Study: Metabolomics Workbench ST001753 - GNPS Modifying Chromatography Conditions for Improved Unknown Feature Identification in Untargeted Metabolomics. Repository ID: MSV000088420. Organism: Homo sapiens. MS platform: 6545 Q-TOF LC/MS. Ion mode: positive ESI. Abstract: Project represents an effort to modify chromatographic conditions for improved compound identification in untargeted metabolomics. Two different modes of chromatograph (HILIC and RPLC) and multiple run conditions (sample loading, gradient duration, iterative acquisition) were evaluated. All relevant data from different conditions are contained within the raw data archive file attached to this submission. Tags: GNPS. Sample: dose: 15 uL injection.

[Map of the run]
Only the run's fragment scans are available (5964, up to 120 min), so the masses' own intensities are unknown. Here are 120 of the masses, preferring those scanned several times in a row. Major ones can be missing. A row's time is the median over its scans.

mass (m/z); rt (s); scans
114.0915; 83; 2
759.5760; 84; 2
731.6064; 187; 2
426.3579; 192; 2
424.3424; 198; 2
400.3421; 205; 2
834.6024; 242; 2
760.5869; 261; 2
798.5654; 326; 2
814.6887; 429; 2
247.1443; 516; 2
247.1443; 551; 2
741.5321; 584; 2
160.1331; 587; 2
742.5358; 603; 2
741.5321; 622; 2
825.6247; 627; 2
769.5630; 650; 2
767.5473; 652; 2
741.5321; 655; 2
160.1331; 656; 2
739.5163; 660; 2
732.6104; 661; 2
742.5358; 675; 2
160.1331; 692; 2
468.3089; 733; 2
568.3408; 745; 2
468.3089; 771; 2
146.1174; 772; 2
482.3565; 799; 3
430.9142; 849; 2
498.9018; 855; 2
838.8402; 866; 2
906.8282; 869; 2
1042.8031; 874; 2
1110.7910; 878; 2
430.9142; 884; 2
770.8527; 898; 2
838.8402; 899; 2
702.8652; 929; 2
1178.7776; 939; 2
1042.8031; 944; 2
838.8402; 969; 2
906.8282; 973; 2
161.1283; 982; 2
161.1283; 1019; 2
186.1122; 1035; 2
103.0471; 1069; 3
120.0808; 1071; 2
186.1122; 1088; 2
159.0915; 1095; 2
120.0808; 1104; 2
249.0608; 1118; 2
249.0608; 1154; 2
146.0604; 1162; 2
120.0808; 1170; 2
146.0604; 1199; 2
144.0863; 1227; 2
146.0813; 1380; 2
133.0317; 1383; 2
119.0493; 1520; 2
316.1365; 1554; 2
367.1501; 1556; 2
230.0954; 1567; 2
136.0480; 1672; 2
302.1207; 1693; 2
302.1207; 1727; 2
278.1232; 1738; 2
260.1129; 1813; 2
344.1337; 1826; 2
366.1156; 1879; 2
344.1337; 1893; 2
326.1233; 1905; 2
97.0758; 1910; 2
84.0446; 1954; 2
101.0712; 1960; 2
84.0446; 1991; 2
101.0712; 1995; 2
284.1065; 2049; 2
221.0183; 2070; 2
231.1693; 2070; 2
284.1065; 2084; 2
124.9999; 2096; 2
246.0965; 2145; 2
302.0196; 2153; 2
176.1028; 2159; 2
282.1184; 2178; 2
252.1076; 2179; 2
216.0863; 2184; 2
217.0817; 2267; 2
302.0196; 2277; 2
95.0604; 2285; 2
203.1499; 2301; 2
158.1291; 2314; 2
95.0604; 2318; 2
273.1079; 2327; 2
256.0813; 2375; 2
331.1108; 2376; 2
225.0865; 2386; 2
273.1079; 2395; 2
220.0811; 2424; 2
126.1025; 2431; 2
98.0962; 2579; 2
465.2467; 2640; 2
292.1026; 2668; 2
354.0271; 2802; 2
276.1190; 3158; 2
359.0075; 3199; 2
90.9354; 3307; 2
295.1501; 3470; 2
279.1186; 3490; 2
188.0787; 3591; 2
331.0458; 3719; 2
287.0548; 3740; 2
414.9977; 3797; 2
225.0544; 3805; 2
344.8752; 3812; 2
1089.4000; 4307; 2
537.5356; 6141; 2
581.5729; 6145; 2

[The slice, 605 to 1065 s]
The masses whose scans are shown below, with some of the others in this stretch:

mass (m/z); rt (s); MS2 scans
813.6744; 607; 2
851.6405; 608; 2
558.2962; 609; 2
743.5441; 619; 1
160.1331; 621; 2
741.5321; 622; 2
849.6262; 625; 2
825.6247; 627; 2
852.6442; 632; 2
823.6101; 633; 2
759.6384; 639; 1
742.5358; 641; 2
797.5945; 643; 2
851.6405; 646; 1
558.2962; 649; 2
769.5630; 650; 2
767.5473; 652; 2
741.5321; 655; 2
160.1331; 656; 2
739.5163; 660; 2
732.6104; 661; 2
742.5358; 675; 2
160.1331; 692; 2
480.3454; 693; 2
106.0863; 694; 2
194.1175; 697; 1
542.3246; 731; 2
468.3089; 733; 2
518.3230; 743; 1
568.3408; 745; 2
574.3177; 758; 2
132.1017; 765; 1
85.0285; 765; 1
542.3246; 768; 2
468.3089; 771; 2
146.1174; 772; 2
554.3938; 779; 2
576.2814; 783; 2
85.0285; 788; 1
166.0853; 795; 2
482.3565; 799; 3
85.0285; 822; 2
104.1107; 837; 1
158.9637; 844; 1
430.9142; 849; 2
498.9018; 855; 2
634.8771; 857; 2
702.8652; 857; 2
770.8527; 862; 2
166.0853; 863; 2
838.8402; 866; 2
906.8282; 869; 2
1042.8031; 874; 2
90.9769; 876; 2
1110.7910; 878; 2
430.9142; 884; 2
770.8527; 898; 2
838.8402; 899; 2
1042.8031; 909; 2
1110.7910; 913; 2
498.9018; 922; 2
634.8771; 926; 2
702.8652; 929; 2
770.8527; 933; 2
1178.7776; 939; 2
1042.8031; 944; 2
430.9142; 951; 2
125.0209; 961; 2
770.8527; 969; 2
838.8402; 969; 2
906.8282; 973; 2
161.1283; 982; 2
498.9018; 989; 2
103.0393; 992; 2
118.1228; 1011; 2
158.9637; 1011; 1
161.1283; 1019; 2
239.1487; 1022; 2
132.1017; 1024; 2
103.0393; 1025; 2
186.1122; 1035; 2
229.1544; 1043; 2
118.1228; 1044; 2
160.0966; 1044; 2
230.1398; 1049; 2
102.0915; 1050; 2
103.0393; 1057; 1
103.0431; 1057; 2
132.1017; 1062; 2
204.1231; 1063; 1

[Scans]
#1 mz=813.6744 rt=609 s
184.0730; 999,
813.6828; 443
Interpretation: Probably SM 42:3;O2, C47H91N2O6P, as [M+H]+. What was isolated is the M+2 isotope of that ion. Confidence 0.74.

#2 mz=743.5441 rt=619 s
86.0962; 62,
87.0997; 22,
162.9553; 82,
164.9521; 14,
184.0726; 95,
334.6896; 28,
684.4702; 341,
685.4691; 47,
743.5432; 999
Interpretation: Precursor loses C3H9N to 684.4702. Fragments with one fitting formula: 86.0962 C5H12N+.

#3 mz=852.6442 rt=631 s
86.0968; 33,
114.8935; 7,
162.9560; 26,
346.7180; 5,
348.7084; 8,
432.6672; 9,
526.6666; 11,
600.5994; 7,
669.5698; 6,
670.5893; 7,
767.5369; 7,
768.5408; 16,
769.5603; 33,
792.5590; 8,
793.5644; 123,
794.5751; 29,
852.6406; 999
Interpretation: Tentative composition C47H92NNaO8P+.

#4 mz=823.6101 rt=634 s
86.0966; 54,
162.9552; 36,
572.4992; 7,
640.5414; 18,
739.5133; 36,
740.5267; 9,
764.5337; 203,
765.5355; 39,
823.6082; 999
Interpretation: Precursor loses C3H9N to 764.5337. Fragments with one fitting formula: 86.0966 C5H12N+.

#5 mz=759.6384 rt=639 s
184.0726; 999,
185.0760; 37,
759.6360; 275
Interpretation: Likely formula C43H87N2O6P ([M+H]+, ion C43H88N2O6P+). Confidence 0.94. Likely class: Sphingolipids.
Peak assignments:
759.6360 = precursor
184.0726 = C5H15NO4P+

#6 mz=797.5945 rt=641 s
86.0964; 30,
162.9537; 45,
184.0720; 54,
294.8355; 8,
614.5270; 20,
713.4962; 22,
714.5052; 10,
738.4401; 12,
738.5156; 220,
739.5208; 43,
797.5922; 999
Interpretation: Elutes with scan 5, and together they fit one molecule, C43H87N2O6P, as [M+H]+ there and [M+K]+ here. Probably SM 38:1;O2, C43H87N2O6P, as [M+K]+. Another ion of the same compound would help confirm this. Confidence 0.74.
Peak assignments:
797.5922 = precursor
738.5156 = C40H78KNO6P+ loss of C3H9N
713.4962 = C37H75KN2O6P+ loss of C6H12
86.0964 = C5H12N+

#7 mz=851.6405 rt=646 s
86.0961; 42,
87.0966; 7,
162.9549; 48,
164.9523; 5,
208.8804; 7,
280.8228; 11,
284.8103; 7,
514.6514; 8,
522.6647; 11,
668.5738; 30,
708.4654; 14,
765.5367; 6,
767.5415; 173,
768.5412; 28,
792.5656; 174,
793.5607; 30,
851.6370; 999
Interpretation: Precursor loses C3H9N to 792.5656. Fragments with one fitting formula: 86.0961 C5H12N+.

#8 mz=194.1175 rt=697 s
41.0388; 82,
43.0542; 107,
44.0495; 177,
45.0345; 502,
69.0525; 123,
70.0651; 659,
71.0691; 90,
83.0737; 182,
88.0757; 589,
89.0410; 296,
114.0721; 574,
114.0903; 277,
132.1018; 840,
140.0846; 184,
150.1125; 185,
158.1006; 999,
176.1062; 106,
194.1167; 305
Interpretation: Likely formula C11H15NO2 ([M+H]+, ion C11H16NO2+).

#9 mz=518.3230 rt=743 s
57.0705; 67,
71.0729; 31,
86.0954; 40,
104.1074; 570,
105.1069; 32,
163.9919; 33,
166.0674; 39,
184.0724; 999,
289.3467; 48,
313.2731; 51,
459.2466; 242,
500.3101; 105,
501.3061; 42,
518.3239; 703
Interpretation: Likely formula C26H48NO7P ([M+H]+, ion C26H49NO7P+). Confidence 0.86. Likely class: Glycerophospholipids.
Peak assignments:
518.3239 = precursor
313.2731 = C19H37O3+
184.0724 = C5H15NO4P+
104.1074 = C5H14NO+
57.0705 = C4H9+

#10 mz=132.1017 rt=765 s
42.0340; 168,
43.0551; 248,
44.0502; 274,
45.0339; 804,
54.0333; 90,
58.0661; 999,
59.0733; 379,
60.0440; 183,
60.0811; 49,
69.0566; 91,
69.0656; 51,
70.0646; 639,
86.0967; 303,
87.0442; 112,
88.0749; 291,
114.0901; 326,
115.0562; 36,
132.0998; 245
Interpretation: Composition C6H14NO2+; not identified further. Confidence 1.00.
Peak assignments:
88.0749 = C4H10NO+ loss of C2H4O
87.0442 = C4H7O2+ loss of C2H7N
86.0967 = C5H12N+ loss of CH2O2
70.0646 = C4H8N+ loss of C2H6O2
60.0811 = C3H10N+ loss of C3H4O2
60.0440 = C2H6NO+ loss of C4H8O
54.0333 = C3H4N+
45.0339 = C2H5O+ loss of C4H9NO
44.0502 = C2H6N+ loss of C4H8O2
43.0551 = C3H7+ loss of C3H7NO2
42.0340 = C2H4N+ loss of C4H10O2

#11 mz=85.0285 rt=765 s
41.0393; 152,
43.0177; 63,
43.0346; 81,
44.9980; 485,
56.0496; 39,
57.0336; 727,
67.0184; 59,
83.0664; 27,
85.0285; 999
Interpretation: Composition C4H5O2+; not identified further. Another ion of the same compound would help confirm this. Confidence 0.98.
Peak assignments:
85.0285 = precursor
67.0184 = C4H3O+ loss of H2O
57.0336 = C3H5O+ loss of CO
44.9980 = CHO2+ loss of C3H4
43.0177 = C2H3O+ loss of C2H2O
41.0393 = C3H5+ loss of CO2

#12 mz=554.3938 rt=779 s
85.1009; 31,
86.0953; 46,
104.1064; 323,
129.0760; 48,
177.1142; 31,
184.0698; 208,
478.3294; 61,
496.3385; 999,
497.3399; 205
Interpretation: Tentative composition C26H57N3O7P+. Confidence 0.72.
Peak assignments:
496.3385 = C24H51NO7P+ loss of C2H6N2
478.3294 = C24H49NO6P+ loss of C2H8N2O
104.1064 = C5H14NO+

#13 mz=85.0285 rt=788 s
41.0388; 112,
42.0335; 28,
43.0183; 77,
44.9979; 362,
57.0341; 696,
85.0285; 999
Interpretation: Composition C4H5O2+; not identified further. Possibly formed in the source. Confidence 0.98.
Peak assignments:
85.0285 = precursor
57.0341 = C3H5O+ loss of CO
44.9979 = CHO2+ loss of C3H4
43.0183 = C2H3O+ loss of C2H2O
41.0388 = C3H5+ loss of CO2

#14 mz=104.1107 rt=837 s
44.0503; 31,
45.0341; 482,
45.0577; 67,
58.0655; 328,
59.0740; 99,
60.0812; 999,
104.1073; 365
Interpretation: Unknown.

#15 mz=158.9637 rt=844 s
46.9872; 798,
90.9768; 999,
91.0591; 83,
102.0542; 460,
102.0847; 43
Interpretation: Likely salt cluster ion. Confidence 0.65.

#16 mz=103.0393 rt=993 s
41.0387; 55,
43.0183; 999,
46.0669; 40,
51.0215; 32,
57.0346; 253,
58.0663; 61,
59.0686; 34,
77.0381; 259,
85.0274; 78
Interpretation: Tentatively Acetoacetic acid, CC(=O)CC(=O)O (C4H6O3, [M+H]+). A better scan would help confirm this. Confidence 0.59.
Peak assignments:
85.0274 = C4H5O2+ loss of H2O
43.0183 = C2H3O+ loss of C2H4O2
41.0387 = C3H5+ loss of CH2O3
Chance of each structure for C4H6O3 [M+H]+:
Acetoacetic acid, CC(=O)CC(=O)O, p=0.59
something else, p=0.41

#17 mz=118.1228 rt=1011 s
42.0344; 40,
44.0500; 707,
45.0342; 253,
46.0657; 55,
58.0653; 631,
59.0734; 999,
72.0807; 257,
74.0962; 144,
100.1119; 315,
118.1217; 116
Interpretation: [M+H]+ of C6H15NO, probably N,N-Diethylethanolamine, CCN(CC)CCO. Confidence 0.80. Likely class: Organonitrogen compounds.
Peak assignments:
118.1217 = precursor
100.1119 = C6H14N+ loss of H2O
74.0962 = C4H12N+ loss of C2H4O
72.0807 = C4H10N+ loss of C2H6O
58.0653 = C3H8N+ loss of C3H8O
46.0657 = C2H8N+ loss of C4H8O
45.0342 = C2H5O+ loss of C4H11N
44.0500 = C2H6N+ loss of C4H10O
42.0344 = C2H4N+
Chance of each structure for C6H15NO [M+H]+:
N,N-Diethylethanolamine, CCN(CC)CCO, p=0.80
something else, p=0.20

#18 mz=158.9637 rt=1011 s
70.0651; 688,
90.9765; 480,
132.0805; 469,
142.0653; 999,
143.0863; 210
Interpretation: No confident match or formula.

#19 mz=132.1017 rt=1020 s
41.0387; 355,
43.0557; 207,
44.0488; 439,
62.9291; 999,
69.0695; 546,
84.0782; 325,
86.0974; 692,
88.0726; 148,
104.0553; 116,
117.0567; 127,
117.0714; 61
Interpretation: Composition C6H14NO2+; not identified further. A better scan would help confirm this.

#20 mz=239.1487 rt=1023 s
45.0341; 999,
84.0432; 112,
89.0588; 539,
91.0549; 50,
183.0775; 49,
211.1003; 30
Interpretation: [M+H]+ of C10H22O6, probably pentaethylene glycol, OCCOCCOCCOCCOCCO. Confidence 0.71. Likely class: Organooxygen compounds. A better scan would help confirm this.
Peak assignments:
91.0549 = C7H7+
89.0588 = C4H9O2+ (piece *CCOCCO)
45.0341 = C2H5O+ loss of C8H18O5
Chance of each structure for C10H22O6 [M+H]+:
pentaethylene glycol, OCCOCCOCCOCCOCCO, p=0.71
something else, p=0.29

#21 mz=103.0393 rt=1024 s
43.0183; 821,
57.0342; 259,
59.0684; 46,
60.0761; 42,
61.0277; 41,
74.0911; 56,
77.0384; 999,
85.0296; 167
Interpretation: Composition C4H7O3+; not identified further.

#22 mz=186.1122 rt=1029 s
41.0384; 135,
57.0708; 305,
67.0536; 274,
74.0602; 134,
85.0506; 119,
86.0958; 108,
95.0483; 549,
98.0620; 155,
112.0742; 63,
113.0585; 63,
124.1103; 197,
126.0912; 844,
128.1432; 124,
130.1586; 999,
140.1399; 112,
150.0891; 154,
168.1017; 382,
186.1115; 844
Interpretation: Tentative composition C9H16NO3+. Another ion of the same compound would help confirm this. Confidence 0.52.
Peak assignments:
186.1115 = precursor
168.1017 = C9H14NO2+ loss of H2O
126.0912 = C7H12NO+ loss of C2H4O2
95.0483 = C6H7O+ loss of C3H9NO2
86.0958 = C5H12N+ loss of C4H4O3
74.0602 = C3H8NO+ loss of C6H8O2
67.0536 = C5H7+ loss of C4H9NO3
57.0708 = C4H9+ loss of C5H7NO3
41.0384 = C3H5+ loss of C6H11NO3

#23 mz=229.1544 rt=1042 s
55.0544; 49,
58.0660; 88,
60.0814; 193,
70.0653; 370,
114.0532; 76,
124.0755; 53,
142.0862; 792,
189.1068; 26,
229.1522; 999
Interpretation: Formula candidates: C11H21N2O3+, score 0.80. If right, neutral C11H20N2O3, [M+H]+. Under C11H21N2O3+: fragment formulas: 142.0862 C7H12NO2+, 124.0755 C7H10NO+, 70.0653 C4H8N+, 60.0814 C3H10N+, 58.0660 C3H8N+, 55.0544 C4H7+.

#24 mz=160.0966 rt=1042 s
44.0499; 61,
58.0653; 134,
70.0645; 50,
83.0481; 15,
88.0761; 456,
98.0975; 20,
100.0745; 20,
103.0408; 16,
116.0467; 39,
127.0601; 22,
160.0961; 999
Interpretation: Tentatively Betonicine, C[N+]1(C)CC(O)CC1C(=O)[O-] (C7H13NO3, [M+H]+). Confidence 0.67.
Peak assignments:
160.0961 = precursor
88.0761 = C4H10NO+ loss of C3H4O2
70.0645 = C4H8N+ loss of C3H6O3
58.0653 = C3H8N+ loss of C4H6O3
44.0499 = C2H6N+ loss of C5H8O3
Chance of each structure for C7H13NO3 [M+H]+:
Betonicine, C[N+]1(C)CC(O)CC1C(=O)[O-], p=0.67
something else, p=0.33

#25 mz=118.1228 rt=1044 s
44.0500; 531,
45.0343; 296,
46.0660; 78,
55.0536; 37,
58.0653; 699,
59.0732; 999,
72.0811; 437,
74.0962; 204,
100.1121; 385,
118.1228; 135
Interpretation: [M+H]+ of C6H15NO, probably N,N-Diethylethanolamine, CCN(CC)CCO. Confidence 0.80. Likely class: Organonitrogen compounds.
Peak assignments:
118.1228 = precursor
100.1121 = C6H14N+ loss of H2O
74.0962 = C4H12N+ loss of C2H4O
72.0811 = C4H10N+ loss of C2H6O
58.0653 = C3H8N+ loss of C3H8O
46.0660 = C2H8N+ loss of C4H8O
45.0343 = C2H5O+ loss of C4H11N
44.0500 = C2H6N+ loss of C4H10O
Chance of each structure for C6H15NO [M+H]+:
N,N-Diethylethanolamine, CCN(CC)CCO, p=0.80
something else, p=0.20

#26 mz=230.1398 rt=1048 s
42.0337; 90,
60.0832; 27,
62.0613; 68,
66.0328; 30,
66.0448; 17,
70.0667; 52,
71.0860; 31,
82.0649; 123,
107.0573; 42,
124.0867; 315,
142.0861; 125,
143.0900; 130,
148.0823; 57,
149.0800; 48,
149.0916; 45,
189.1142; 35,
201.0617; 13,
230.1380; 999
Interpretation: Fragments with one fitting formula: 124.0867 C6H10N3+, 82.0649 C5H8N+, 71.0860 C5H11+, 42.0337 C2H4N+.

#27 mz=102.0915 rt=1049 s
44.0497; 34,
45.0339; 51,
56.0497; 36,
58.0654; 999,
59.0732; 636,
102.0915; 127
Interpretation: Likely Glycine betaine aldehyde, C[N+](C)(C)CC=O or a close isomer (C5H12NO, [M]+). Confidence 0.81.
Peak assignments:
102.0915 = precursor
58.0654 = C3H8N+ loss of C2H4O
45.0339 = C2H5O+ loss of C3H7N
Chance of each structure for C5H12NO [M]+:
Glycine betaine aldehyde, C[N+](C)(C)CC=O, p=0.46
something else, p=0.54

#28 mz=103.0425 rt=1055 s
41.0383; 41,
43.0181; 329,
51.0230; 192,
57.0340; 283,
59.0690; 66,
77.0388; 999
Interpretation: No annotation.

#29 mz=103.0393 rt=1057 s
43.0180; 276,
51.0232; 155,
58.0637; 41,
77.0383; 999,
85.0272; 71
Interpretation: Composition C4H7O3+; not identified further. Much of the strong signal is not assigned to this ion.

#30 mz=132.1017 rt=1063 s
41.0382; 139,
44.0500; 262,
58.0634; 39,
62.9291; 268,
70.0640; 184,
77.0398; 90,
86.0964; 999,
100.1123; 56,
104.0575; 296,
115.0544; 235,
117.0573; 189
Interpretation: Likely formula C6H13NO2 ([M+H]+, ion C6H14NO2+). Confidence 0.89. Likely class: Carboxylic acids and derivatives.
Peak assignments:
86.0964 = C5H12N+ loss of CH2O2
44.0500 = C2H6N+ loss of C4H8O2
41.0382 = C3H5+ loss of C3H9NO2
Chance of each structure for C6H13NO2 [M+H]+:
Leucine, CC(C)CC(N)C(=O)O, p=0.22
Isoleucine, CCC(C)C(N)C(=O)O, p=0.05
something else, p=0.73

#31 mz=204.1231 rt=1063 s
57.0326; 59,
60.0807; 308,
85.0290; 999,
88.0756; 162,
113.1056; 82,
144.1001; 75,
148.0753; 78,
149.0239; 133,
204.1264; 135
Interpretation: Composition C9H18NO4+; not identified further. Confidence 1.00.
Peak assignments:
88.0756 = C4H10NO+ loss of C5H8O3
85.0290 = C4H5O2+ loss of C5H13NO2
60.0807 = C3H10N+ loss of C6H8O4
57.0326 = C3H5O+ loss of C6H13NO3

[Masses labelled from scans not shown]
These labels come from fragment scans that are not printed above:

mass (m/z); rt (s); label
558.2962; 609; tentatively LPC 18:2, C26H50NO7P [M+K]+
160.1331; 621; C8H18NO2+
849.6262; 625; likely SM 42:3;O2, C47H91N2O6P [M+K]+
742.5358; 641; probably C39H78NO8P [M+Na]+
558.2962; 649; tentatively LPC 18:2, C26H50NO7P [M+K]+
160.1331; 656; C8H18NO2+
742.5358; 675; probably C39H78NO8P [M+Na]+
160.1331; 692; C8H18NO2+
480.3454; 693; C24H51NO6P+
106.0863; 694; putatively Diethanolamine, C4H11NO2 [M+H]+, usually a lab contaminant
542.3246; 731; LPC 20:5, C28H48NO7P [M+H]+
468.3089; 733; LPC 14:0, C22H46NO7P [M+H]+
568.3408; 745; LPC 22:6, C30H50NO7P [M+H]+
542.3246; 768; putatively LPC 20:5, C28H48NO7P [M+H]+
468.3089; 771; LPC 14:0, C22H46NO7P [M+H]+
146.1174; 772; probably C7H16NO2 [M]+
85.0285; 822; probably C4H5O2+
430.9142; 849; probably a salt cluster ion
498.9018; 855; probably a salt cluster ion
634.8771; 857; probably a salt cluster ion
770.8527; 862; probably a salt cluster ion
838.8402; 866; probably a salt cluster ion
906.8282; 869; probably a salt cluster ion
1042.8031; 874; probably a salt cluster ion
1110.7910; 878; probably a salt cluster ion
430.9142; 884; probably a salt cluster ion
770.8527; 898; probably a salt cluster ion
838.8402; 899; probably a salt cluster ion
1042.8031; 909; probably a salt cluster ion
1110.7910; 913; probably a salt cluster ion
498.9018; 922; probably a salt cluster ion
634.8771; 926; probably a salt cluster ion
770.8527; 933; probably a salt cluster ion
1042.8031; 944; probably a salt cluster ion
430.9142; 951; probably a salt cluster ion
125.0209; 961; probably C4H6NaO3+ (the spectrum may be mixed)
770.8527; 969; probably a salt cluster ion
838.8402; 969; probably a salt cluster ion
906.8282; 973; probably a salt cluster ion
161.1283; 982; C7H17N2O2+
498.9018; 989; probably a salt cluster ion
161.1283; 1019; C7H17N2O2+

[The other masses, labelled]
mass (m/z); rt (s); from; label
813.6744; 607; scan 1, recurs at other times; perhaps an isotope peak of C47H92N2O6P+ (perhaps background, or a peak's tail)
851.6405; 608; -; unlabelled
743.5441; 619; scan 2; unlabelled
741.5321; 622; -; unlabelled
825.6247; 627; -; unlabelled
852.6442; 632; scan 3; tentatively C47H92NNaO8P+
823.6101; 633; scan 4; unlabelled
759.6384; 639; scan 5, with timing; probably [M+H]+ of the molecule that gives 797.5945 (likely SM 38:1;O2)
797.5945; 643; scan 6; likely SM 38:1;O2, C43H87N2O6P [M+K]+
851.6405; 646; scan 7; unlabelled
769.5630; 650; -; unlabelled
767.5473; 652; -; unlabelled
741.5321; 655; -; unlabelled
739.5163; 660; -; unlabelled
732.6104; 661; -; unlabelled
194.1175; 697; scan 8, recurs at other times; probably C11H15NO2 [M+H]+ (perhaps background, or a peak's tail)
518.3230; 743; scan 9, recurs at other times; probably C26H48NO7P [M+H]+ (perhaps background, or a peak's tail)
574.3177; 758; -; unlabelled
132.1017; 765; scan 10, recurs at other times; C6H14NO2+ (perhaps background, or a peak's tail)
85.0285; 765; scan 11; probably C4H5O2+
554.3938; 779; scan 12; tentatively C26H57N3O7P+
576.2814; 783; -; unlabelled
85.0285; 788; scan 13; probably C4H5O2+
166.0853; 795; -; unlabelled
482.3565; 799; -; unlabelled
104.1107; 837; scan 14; unlabelled
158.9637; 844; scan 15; probably a salt cluster ion
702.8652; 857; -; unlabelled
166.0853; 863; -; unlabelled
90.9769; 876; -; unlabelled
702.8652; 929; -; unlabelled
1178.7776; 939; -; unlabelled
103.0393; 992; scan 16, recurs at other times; tentatively Acetoacetic acid, C4H6O3 [M+H]+ (perhaps background, or a peak's tail)
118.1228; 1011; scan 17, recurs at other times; likely N,N-Diethylethanolamine, C6H15NO [M+H]+, usually a lab contaminant (perhaps background, or a peak's tail)
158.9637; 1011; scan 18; unlabelled
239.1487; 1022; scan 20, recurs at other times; likely pentaethylene glycol, C10H22O6 [M+H]+, usually a lab contaminant (perhaps background, or a peak's tail)
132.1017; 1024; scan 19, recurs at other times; probably C6H14NO2+ (perhaps background, or a peak's tail)
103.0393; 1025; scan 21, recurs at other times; probably C4H7O3+ (perhaps background, or a peak's tail)
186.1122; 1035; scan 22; tentatively C9H16NO3+
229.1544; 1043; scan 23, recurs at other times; unlabelled (perhaps background, or a peak's tail)
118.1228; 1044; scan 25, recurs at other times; likely N,N-Diethylethanolamine, C6H15NO [M+H]+, usually a lab contaminant (perhaps background, or a peak's tail)
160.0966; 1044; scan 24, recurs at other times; tentatively Betonicine, C7H13NO3 [M+H]+ (perhaps background, or a peak's tail)
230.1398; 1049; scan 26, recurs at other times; unlabelled (perhaps background, or a peak's tail)
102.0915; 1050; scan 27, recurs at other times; likely Glycine betaine aldehyde or an isomer, C5H12NO [M]+ (perhaps background, or a peak's tail)
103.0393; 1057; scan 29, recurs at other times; probably C4H7O3+ (the spectrum may be mixed) (perhaps background, or a peak's tail)
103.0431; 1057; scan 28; unlabelled
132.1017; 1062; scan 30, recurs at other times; probably C6H13NO2 [M+H]+ (perhaps background, or a peak's tail)
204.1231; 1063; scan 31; C9H18NO4+

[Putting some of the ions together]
- At 643 s, 2 masses probably come from one molecule, likely SM 38:1;O2 (C43H87N2O6P): 797.5945 [M+K]+ and 759.6384 [M+H]+.